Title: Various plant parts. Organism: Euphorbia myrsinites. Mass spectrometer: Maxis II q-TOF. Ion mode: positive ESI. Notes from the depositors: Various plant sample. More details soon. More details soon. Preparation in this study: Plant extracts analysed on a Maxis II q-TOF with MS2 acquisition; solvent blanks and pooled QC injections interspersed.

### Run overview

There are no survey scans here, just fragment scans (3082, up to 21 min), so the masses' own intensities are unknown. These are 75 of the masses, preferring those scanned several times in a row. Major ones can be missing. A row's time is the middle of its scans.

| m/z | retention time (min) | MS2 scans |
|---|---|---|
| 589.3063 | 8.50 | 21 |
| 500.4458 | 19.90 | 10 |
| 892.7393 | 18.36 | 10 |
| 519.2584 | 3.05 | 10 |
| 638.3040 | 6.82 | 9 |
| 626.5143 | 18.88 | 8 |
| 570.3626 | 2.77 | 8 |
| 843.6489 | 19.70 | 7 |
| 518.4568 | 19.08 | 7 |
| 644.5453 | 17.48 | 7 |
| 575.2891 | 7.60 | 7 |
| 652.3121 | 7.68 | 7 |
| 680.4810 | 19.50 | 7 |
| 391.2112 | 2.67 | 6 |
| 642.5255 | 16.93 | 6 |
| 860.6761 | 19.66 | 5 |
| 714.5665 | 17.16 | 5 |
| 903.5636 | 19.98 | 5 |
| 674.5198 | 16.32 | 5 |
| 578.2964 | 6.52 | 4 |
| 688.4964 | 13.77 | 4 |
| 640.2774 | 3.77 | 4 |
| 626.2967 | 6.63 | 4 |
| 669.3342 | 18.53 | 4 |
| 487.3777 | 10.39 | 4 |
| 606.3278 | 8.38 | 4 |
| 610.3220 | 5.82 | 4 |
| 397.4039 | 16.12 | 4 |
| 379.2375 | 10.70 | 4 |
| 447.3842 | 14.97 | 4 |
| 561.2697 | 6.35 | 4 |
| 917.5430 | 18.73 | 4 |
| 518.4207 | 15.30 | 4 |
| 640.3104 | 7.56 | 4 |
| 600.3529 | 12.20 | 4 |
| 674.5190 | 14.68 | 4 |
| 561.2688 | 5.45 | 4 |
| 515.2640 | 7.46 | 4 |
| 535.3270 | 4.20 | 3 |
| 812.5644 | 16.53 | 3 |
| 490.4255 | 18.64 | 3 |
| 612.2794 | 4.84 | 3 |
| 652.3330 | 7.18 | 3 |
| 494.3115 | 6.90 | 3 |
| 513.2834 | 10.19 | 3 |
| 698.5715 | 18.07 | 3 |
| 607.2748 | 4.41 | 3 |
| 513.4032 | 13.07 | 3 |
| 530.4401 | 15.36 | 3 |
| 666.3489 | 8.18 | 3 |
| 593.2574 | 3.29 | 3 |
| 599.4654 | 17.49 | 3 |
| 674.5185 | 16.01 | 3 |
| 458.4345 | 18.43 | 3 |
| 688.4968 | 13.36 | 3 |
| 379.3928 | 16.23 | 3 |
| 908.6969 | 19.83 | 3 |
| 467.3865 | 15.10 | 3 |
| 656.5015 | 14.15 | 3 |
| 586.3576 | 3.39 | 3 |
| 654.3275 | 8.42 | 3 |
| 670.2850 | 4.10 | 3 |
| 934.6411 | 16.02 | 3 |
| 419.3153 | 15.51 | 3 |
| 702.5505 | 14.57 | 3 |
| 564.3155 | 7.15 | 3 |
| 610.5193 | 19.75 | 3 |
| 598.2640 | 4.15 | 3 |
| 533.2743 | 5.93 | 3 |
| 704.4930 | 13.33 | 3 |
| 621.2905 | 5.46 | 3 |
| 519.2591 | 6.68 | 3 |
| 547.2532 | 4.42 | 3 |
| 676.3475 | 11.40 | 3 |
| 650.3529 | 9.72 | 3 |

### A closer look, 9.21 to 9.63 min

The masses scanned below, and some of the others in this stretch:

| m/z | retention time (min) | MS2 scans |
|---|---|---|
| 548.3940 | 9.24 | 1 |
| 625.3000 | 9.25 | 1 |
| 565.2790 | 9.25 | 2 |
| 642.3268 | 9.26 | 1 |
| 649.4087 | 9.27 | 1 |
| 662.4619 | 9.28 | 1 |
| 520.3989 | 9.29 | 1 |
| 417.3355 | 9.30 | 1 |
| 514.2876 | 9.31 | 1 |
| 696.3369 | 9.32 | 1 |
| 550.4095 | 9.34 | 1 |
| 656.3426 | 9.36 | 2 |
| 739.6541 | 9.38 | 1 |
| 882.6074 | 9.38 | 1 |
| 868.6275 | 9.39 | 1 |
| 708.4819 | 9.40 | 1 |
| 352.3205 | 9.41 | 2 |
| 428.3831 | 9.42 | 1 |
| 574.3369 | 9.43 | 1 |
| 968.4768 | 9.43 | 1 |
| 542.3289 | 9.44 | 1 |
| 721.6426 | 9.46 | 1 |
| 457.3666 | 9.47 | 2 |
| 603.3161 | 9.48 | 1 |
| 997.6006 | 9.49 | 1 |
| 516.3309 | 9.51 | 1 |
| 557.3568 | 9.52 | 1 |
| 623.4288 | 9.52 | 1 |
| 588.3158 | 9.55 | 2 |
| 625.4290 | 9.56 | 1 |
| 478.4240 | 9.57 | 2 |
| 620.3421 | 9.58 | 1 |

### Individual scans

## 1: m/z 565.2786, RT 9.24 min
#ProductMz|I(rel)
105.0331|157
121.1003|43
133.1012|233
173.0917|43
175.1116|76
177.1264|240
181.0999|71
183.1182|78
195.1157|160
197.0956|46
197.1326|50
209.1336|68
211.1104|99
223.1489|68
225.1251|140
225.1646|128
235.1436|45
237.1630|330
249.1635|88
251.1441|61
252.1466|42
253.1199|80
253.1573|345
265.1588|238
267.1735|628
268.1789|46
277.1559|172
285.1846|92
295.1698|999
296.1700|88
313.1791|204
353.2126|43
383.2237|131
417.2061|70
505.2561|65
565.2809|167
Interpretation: Tentative composition C33H41O8+.
Fragment ions:
565.2809 C33H41O8+ precursor
505.2561 C31H37O6+ (loss of C2H4O2)
417.2061 C27H29O4+ (loss of C6H12O4)
313.1791 C20H25O3+
285.1846 C19H25O2+
277.1559 C20H21O+
267.1735 C19H23O+
265.1588 C19H21O+
253.1573 C18H21O+
253.1199 C17H17O2+
249.1635 C19H21+
237.1630 C18H21+
225.1251 C16H17O+
211.1104 C15H15O+
197.1326 C15H17+
197.0956 C14H13O+
195.1157 C15H15+
181.0999 C14H13+
177.1264 C12H17O+
175.1116 C12H15O+
105.0331 C7H5O+

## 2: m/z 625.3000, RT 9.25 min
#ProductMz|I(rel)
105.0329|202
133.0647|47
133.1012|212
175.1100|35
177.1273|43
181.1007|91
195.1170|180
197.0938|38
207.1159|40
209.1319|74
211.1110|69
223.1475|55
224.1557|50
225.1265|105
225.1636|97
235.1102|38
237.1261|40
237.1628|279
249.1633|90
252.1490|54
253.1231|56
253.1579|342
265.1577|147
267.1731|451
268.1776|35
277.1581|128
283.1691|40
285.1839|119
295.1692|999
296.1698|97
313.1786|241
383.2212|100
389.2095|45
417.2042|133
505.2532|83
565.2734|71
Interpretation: Likely formula C35H44O10 ([M+H]+, ion C35H45O10+).
Fragment ions:
505.2532 C31H37O6+ (loss of C4H8O4)
417.2042 C27H29O4+
389.2095 C26H29O3+
383.2212 C24H31O4+
313.1786 C20H25O3+
295.1692 C20H23O2+
285.1839 C19H25O2+
277.1581 C20H21O+
267.1731 C19H23O+
265.1577 C19H21O+
253.1579 C18H21O+
249.1633 C19H21+
237.1628 C18H21+
237.1261 C17H17O+
225.1636 C17H21+
225.1265 C16H17O+
223.1475 C17H19+
211.1110 C15H15O+
209.1319 C16H17+
207.1159 C16H15+
195.1170 C15H15+
181.1007 C14H13+
177.1273 C12H17O+
133.0647 C9H9O+
105.0329 C7H5O+

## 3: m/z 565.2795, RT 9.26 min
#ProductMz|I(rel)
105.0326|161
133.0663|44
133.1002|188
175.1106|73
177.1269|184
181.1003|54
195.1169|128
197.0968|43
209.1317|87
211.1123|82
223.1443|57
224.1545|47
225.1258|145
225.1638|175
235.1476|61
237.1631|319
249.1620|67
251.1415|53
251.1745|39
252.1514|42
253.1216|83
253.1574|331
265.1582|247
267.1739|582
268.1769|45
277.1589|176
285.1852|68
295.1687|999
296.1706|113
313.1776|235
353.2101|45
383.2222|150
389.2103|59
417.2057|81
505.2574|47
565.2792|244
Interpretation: Tentative composition C33H41O8+.
Fragment ions:
565.2792 C33H41O8+ precursor
505.2574 C31H37O6+ (loss of C2H4O2)
417.2057 C27H29O4+ (loss of C6H12O4)
389.2103 C26H29O3+ (loss of C7H12O5)
383.2222 C24H31O4+ (loss of C9H10O4)
353.2101 C23H29O3+
313.1776 C20H25O3+
295.1687 C20H23O2+
285.1852 C19H25O2+
277.1589 C20H21O+
267.1739 C19H23O+
265.1582 C19H21O+
253.1574 C18H21O+
253.1216 C17H17O2+
251.1415 C18H19O+
249.1620 C19H21+
237.1631 C18H21+
235.1476 C18H19+
225.1638 C17H21+
225.1258 C16H17O+
209.1317 C16H17+
195.1169 C15H15+
181.1003 C14H13+
177.1269 C12H17O+
175.1106 C12H15O+
105.0326 C7H5O+

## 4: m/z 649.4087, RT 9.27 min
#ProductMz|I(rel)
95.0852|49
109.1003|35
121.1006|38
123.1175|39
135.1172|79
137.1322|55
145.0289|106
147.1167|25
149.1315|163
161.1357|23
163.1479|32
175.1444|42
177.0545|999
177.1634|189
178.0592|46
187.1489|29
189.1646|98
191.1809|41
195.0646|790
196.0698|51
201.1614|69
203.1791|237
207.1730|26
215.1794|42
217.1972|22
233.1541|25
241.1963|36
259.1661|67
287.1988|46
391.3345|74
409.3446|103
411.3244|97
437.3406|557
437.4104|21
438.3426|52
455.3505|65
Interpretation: Tentatively Eucalyptolic acid, COc1cc(C=CC(=O)OC2C(O)CC3(C)C(CCC4(C)C3CC=C3C5CC(C)(C)CCC5(C(=O)O)CCC34C)C2(C)C)ccc1O or a related isomer (C40H56O7, [M+H]+).
Fragment ions:
455.3505 C30H47O3+ (loss of C10H10O4)
437.3406 C30H45O2+
411.3244 C28H43O2+
409.3446 C29H45O+
391.3345 C29H43+
287.1988 C19H27O2+
215.1794 C16H23+
203.1791 C15H23+
195.0646 C10H11O4+
177.1634 C13H21+
177.0545 C10H9O3+
137.1322 C10H17+
135.1172 C10H15+
95.0852 C7H11+

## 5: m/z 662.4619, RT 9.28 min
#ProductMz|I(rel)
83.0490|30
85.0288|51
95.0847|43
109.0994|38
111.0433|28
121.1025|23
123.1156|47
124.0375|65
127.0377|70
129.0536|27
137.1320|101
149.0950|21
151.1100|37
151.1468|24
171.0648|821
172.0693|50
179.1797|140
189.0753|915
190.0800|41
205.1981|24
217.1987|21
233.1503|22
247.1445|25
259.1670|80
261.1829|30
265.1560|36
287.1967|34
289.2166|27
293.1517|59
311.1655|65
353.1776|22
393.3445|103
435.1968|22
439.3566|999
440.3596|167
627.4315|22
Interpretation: Tentative composition C38H64NO8+. Class: Prenol lipids.
Fragment ions:
439.3566 C30H47O2+
293.1517 C20H21O2+
259.1670 C17H23O2+
189.0753 C8H13O5+
171.0648 C8H11O4+
137.1320 C10H17+
127.0377 C6H7O3+
123.1156 C9H15+
95.0847 C7H11+
85.0288 C4H5O2+

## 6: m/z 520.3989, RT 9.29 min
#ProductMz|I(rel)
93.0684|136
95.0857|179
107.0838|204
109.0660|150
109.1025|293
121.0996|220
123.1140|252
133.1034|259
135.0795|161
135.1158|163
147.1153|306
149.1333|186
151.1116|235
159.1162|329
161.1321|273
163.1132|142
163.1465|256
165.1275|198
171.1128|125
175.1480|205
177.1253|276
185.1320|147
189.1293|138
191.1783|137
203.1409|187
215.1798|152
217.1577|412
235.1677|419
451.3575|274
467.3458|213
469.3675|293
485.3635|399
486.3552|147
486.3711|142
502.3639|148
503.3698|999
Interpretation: Composition C31H54NO5+; not identified further.
Fragment ions:
503.3698 C31H51O5+ (loss of NH3)
502.3639 C31H50O5+•
486.3552 C30H48NO4+
235.1677 C15H23O2+
217.1577 C15H21O+
203.1409 C14H19O+
191.1783 C14H23+
185.1320 C14H17+
175.1480 C13H19+
165.1275 C11H17O+
163.1465 C12H19+
159.1162 C12H15+
151.1116 C10H15O+
147.1153 C11H15+
135.1158 C10H15+
135.0795 C9H11O+
95.0857 C7H11+

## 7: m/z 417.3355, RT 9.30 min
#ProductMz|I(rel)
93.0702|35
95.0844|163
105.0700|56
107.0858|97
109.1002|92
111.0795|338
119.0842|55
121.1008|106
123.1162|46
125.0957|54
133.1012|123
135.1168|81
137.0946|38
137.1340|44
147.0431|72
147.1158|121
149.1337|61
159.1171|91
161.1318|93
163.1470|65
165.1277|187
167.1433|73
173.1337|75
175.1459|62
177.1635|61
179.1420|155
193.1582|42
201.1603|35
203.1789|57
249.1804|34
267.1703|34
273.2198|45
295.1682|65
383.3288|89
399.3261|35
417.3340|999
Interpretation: Composition C27H45O3+; not identified further.
Fragment ions:
417.3340 C27H45O3+ precursor
399.3261 C27H43O2+ (loss of H2O)
273.2198 C19H29O+ (loss of C8H16O2)
203.1789 C15H23+
193.1582 C13H21O+
179.1420 C12H19O+
177.1635 C13H21+
163.1470 C12H19+
159.1171 C12H15+
147.1158 C11H15+
147.0431 C9H7O2+
137.0946 C9H13O+
135.1168 C10H15+
125.0957 C8H13O+
123.1162 C9H15+
119.0842 C9H11+
111.0795 C7H11O+
109.1002 C8H13+
107.0858 C8H11+
105.0700 C8H9+
95.0844 C7H11+
93.0702 C7H9+

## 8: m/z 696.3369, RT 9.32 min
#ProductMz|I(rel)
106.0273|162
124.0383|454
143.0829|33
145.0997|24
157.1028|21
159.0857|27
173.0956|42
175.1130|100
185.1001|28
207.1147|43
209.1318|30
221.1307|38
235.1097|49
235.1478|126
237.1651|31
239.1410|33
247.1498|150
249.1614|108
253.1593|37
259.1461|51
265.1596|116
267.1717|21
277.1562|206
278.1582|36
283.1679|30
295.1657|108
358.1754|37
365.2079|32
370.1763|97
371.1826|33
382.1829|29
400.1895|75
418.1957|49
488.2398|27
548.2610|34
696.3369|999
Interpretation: Likely formula C38H49NO11 ([M+H]+, ion C38H50NO11+). Class: Carboxylic acids and derivatives.
Fragment ions:
696.3369 C38H50NO11+ precursor
548.2610 C32H38NO7+ (loss of C6H12O4)
488.2398 C30H34NO5+
418.1957 C23H30O7+•
400.1895 C26H26NO3+
382.1829 C19H28NO7+
365.2079 C24H29O3+
283.1679 C19H23O2+
277.1562 C20H21O+
267.1717 C19H23O+
259.1461 C20H19+
249.1614 C19H21+
239.1410 C17H19O+
235.1478 C18H19+
235.1097 C17H15O+
221.1307 C17H17+
209.1318 C16H17+
207.1147 C16H15+
173.0956 C12H13O+
145.0997 C11H13+
124.0383 C6H6NO2+
106.0273 C6H4NO+
Structure candidates for C38H49NO11 [M+H]+, most likely first:
C=C(C)C1C=CC(OC(=O)c2cccnc2)C23COC(C)(C(OC(C)=O)C4(OC(C)=O)CC(C)C(OC(=O)CCC)C4C2OC(=O)CCC)C13 (in silico): 0.12
none of these: 0.88

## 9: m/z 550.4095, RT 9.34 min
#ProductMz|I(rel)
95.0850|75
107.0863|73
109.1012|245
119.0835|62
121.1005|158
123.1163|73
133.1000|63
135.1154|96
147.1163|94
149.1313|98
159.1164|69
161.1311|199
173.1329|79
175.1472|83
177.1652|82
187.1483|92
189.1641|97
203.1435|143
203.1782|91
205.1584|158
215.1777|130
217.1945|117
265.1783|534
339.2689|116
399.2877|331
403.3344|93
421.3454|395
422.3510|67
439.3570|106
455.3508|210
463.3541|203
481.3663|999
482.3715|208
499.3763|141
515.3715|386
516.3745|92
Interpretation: Likely formula C32H52O6 ([M+NH4]+, ion C32H56NO6+).
Fragment ions:
515.3715 C32H51O5+ (loss of H2O + NH3)
455.3508 C30H47O3+
439.3570 C30H47O2+
421.3454 C30H45O+
403.3344 C30H43+
265.1783 C16H25O3+
217.1945 C16H25+
215.1777 C16H23+
205.1584 C14H21O+
203.1782 C15H23+
187.1483 C14H19+
175.1472 C13H19+
159.1164 C12H15+
147.1163 C11H15+
135.1154 C10H15+
123.1163 C9H15+
109.1012 C8H13+
95.0850 C7H11+

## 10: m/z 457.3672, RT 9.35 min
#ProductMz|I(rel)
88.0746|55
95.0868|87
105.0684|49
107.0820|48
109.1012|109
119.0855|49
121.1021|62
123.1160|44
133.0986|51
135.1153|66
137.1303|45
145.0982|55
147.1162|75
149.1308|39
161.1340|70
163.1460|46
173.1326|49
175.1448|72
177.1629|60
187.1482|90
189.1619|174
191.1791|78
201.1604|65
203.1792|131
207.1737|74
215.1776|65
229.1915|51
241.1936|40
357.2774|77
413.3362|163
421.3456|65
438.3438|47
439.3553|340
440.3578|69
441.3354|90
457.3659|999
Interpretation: Likely formula C30H48O3 ([M+H]+, ion C30H49O3+).
Fragment ions:
457.3659 C30H49O3+ precursor
441.3354 C29H45O3+ (loss of CH4)
439.3553 C30H47O2+ (loss of H2O)
421.3456 C30H45O+ (loss of 2 H2O)
357.2774 C24H37O2+ (loss of C6H12O)
241.1936 C18H25+
215.1776 C16H23+
207.1737 C14H23O+
203.1792 C15H23+
191.1791 C14H23+
189.1619 C14H21+
187.1482 C14H19+
177.1629 C13H21+
173.1326 C13H17+
147.1162 C11H15+
135.1153 C10H15+
123.1160 C9H15+
119.0855 C9H11+
109.1012 C8H13+

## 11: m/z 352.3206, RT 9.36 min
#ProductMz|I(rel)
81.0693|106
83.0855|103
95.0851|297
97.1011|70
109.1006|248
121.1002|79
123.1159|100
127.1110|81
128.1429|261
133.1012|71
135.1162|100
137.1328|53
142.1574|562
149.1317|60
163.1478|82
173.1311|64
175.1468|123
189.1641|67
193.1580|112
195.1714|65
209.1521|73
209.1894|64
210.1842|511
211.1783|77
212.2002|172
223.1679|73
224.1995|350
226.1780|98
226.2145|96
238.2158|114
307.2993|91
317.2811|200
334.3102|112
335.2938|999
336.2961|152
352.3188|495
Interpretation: Composition C22H42NO2+; not identified further.
Fragment ions:
352.3188 C22H42NO2+ precursor
335.2938 C22H39O2+ (loss of NH3)
334.3102 C22H40NO+ (loss of H2O)
317.2811 C22H37O+ (loss of H2O + NH3)
307.2993 C21H39O+ (loss of CH3NO)
238.2158 C15H28NO+ (loss of C7H14O)
226.2145 C14H28NO+ (loss of C8H14O)
226.1780 C13H24NO2+ (loss of C9H18)
224.1995 C14H26NO+ (loss of C8H16O)
223.1679 C14H23O2+ (loss of C8H19N)
212.2002 C13H26NO+ (loss of C9H16O)
210.1842 C13H24NO+ (loss of C9H18O)
209.1894 C14H25O+ (loss of C8H17NO)
209.1521 C13H21O2+ (loss of C9H21N)
193.1580 C13H21O+ (loss of C9H21NO)
175.1468 C13H19+
173.1311 C13H17+
163.1478 C12H19+ (loss of C10H23NO2)
142.1574 C9H20N+
137.1328 C10H17+
135.1162 C10H15+
128.1429 C8H18N+
127.1110 C8H15O+
123.1159 C9H15+
109.1006 C8H13+
97.1011 C7H13+
95.0851 C7H11+
83.0855 C6H11+
81.0693 C6H9+

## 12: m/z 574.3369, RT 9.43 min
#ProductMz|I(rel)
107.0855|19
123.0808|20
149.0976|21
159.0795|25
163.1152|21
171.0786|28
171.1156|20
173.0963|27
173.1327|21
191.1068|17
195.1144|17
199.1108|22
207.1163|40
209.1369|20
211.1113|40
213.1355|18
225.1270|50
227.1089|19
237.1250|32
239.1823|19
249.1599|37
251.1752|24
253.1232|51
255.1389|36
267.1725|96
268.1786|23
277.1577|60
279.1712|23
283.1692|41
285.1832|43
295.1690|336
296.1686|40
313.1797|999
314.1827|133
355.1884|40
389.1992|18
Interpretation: Likely formula C32H44O8 ([M+NH4]+, ion C32H48NO8+).
Fragment ions:
313.1797 C20H25O3+
296.1686 C12H26NO7+
295.1690 C20H23O2+
285.1832 C19H25O2+
283.1692 C19H23O2+
277.1577 C20H21O+
267.1725 C19H23O+
225.1270 C16H17O+
211.1113 C15H15O+

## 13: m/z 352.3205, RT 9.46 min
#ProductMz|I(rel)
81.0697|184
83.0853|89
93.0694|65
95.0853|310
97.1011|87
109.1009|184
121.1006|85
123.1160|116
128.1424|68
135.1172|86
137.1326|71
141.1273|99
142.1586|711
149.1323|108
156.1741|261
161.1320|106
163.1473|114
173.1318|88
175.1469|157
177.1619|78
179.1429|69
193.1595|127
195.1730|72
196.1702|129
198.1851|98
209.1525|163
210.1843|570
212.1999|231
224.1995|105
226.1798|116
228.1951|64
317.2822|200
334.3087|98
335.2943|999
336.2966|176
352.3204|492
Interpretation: Composition C22H42NO2+; not identified further.
Fragment ions:
352.3204 C22H42NO2+ precursor
335.2943 C22H39O2+ (loss of NH3)
334.3087 C22H40NO+ (loss of H2O)
317.2822 C22H37O+ (loss of H2O + NH3)
228.1951 C13H26NO2+ (loss of C9H16)
226.1798 C13H24NO2+ (loss of C9H18)
224.1995 C14H26NO+ (loss of C8H16O)
212.1999 C13H26NO+ (loss of C9H16O)
210.1843 C13H24NO+ (loss of C9H18O)
209.1525 C13H21O2+ (loss of C9H21N)
198.1851 C12H24NO+ (loss of C10H18O)
195.1730 C13H23O+ (loss of C9H19NO)
179.1429 C12H19O+ (loss of C10H23NO)
177.1619 C13H21+ (loss of C9H21NO2)
175.1469 C13H19+
173.1318 C13H17+
163.1473 C12H19+ (loss of C10H23NO2)
156.1741 C10H22N+ (loss of C12H20O2)
142.1586 C9H20N+
141.1273 C9H17O+
137.1326 C10H17+
128.1424 C8H18N+
123.1160 C9H15+
109.1009 C8H13+
97.1011 C7H13+
95.0853 C7H11+
93.0694 C7H9+
83.0853 C6H11+
81.0697 C6H9+

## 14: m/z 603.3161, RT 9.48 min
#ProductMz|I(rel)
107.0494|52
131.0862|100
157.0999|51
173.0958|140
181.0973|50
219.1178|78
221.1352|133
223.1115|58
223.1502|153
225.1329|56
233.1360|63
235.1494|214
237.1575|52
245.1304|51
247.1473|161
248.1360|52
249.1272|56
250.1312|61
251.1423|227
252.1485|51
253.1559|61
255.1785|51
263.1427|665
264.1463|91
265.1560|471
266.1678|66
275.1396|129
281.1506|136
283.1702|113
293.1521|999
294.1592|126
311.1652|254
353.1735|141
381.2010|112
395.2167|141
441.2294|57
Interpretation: Likely formula C33H46O10 ([M+H]+, ion C33H47O10+).
Fragment ions:
353.1735 C22H25O4+
294.1592 C20H22O2+•
293.1521 C20H21O2+
281.1506 C19H21O2+
265.1560 C19H21O+
263.1427 C19H19O+
251.1423 C18H19O+
249.1272 C18H17O+
247.1473 C19H19+
245.1304 C19H17+
233.1360 C11H21O5+
225.1329 C9H21O6+
223.1115 C16H15O+
173.0958 C12H13O+
157.0999 C12H13+
107.0494 C7H7O+

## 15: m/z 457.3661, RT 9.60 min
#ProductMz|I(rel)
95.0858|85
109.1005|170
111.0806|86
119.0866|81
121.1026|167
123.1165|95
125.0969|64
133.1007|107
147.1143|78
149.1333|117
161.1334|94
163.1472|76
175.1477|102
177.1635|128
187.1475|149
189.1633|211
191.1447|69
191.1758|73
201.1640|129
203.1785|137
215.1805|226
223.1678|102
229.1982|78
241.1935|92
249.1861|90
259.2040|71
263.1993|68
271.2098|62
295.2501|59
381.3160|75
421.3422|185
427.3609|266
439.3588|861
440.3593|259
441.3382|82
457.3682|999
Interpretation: Likely formula C30H48O3 ([M+H]+, ion C30H49O3+).

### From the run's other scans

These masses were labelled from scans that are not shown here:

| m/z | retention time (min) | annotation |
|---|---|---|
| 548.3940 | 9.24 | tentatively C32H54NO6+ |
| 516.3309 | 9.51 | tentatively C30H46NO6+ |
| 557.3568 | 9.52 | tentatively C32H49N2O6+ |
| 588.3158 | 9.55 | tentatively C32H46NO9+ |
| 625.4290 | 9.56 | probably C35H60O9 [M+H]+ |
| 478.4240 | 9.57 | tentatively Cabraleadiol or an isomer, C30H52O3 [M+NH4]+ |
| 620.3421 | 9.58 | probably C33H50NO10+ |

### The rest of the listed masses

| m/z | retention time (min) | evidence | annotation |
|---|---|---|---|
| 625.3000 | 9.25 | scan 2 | probably C35H44O10 [M+H]+ |
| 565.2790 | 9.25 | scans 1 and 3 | tentatively C33H41O8+ |
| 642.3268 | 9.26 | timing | probably [M+NH4]+ of the molecule that gives 625.3000 (C35H44O10) |
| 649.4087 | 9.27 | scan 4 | tentatively Eucalyptolic acid or an isomer, C40H56O7 [M+H]+ |
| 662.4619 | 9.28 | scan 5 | tentatively C38H64NO8+ |
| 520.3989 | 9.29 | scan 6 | C31H54NO5+ |
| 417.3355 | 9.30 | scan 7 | C27H45O3+ |
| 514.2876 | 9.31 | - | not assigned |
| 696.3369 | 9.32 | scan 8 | probably C38H49NO11 [M+H]+ |
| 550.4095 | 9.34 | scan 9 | probably C32H52O6 [M+NH4]+ |
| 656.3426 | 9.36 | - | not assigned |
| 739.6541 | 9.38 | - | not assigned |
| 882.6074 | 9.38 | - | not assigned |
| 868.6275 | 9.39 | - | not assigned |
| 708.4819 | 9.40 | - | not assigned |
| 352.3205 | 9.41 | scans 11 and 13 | C22H42NO2+ |
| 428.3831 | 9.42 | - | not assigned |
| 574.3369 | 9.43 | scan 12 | probably C32H44O8 [M+NH4]+ |
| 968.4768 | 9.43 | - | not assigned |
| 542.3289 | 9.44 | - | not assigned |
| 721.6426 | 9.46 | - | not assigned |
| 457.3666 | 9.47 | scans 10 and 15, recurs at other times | probably C30H48O3 [M+H]+ (perhaps background, or a peak's tail) |
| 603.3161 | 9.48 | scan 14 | probably C33H46O10 [M+H]+ |
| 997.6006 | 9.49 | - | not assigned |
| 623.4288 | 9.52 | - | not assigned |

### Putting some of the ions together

- At 9.25 min, 2 masses probably come from one molecule, C35H44O10: 625.3000 [M+H]+ and 642.3268 [M+NH4]+.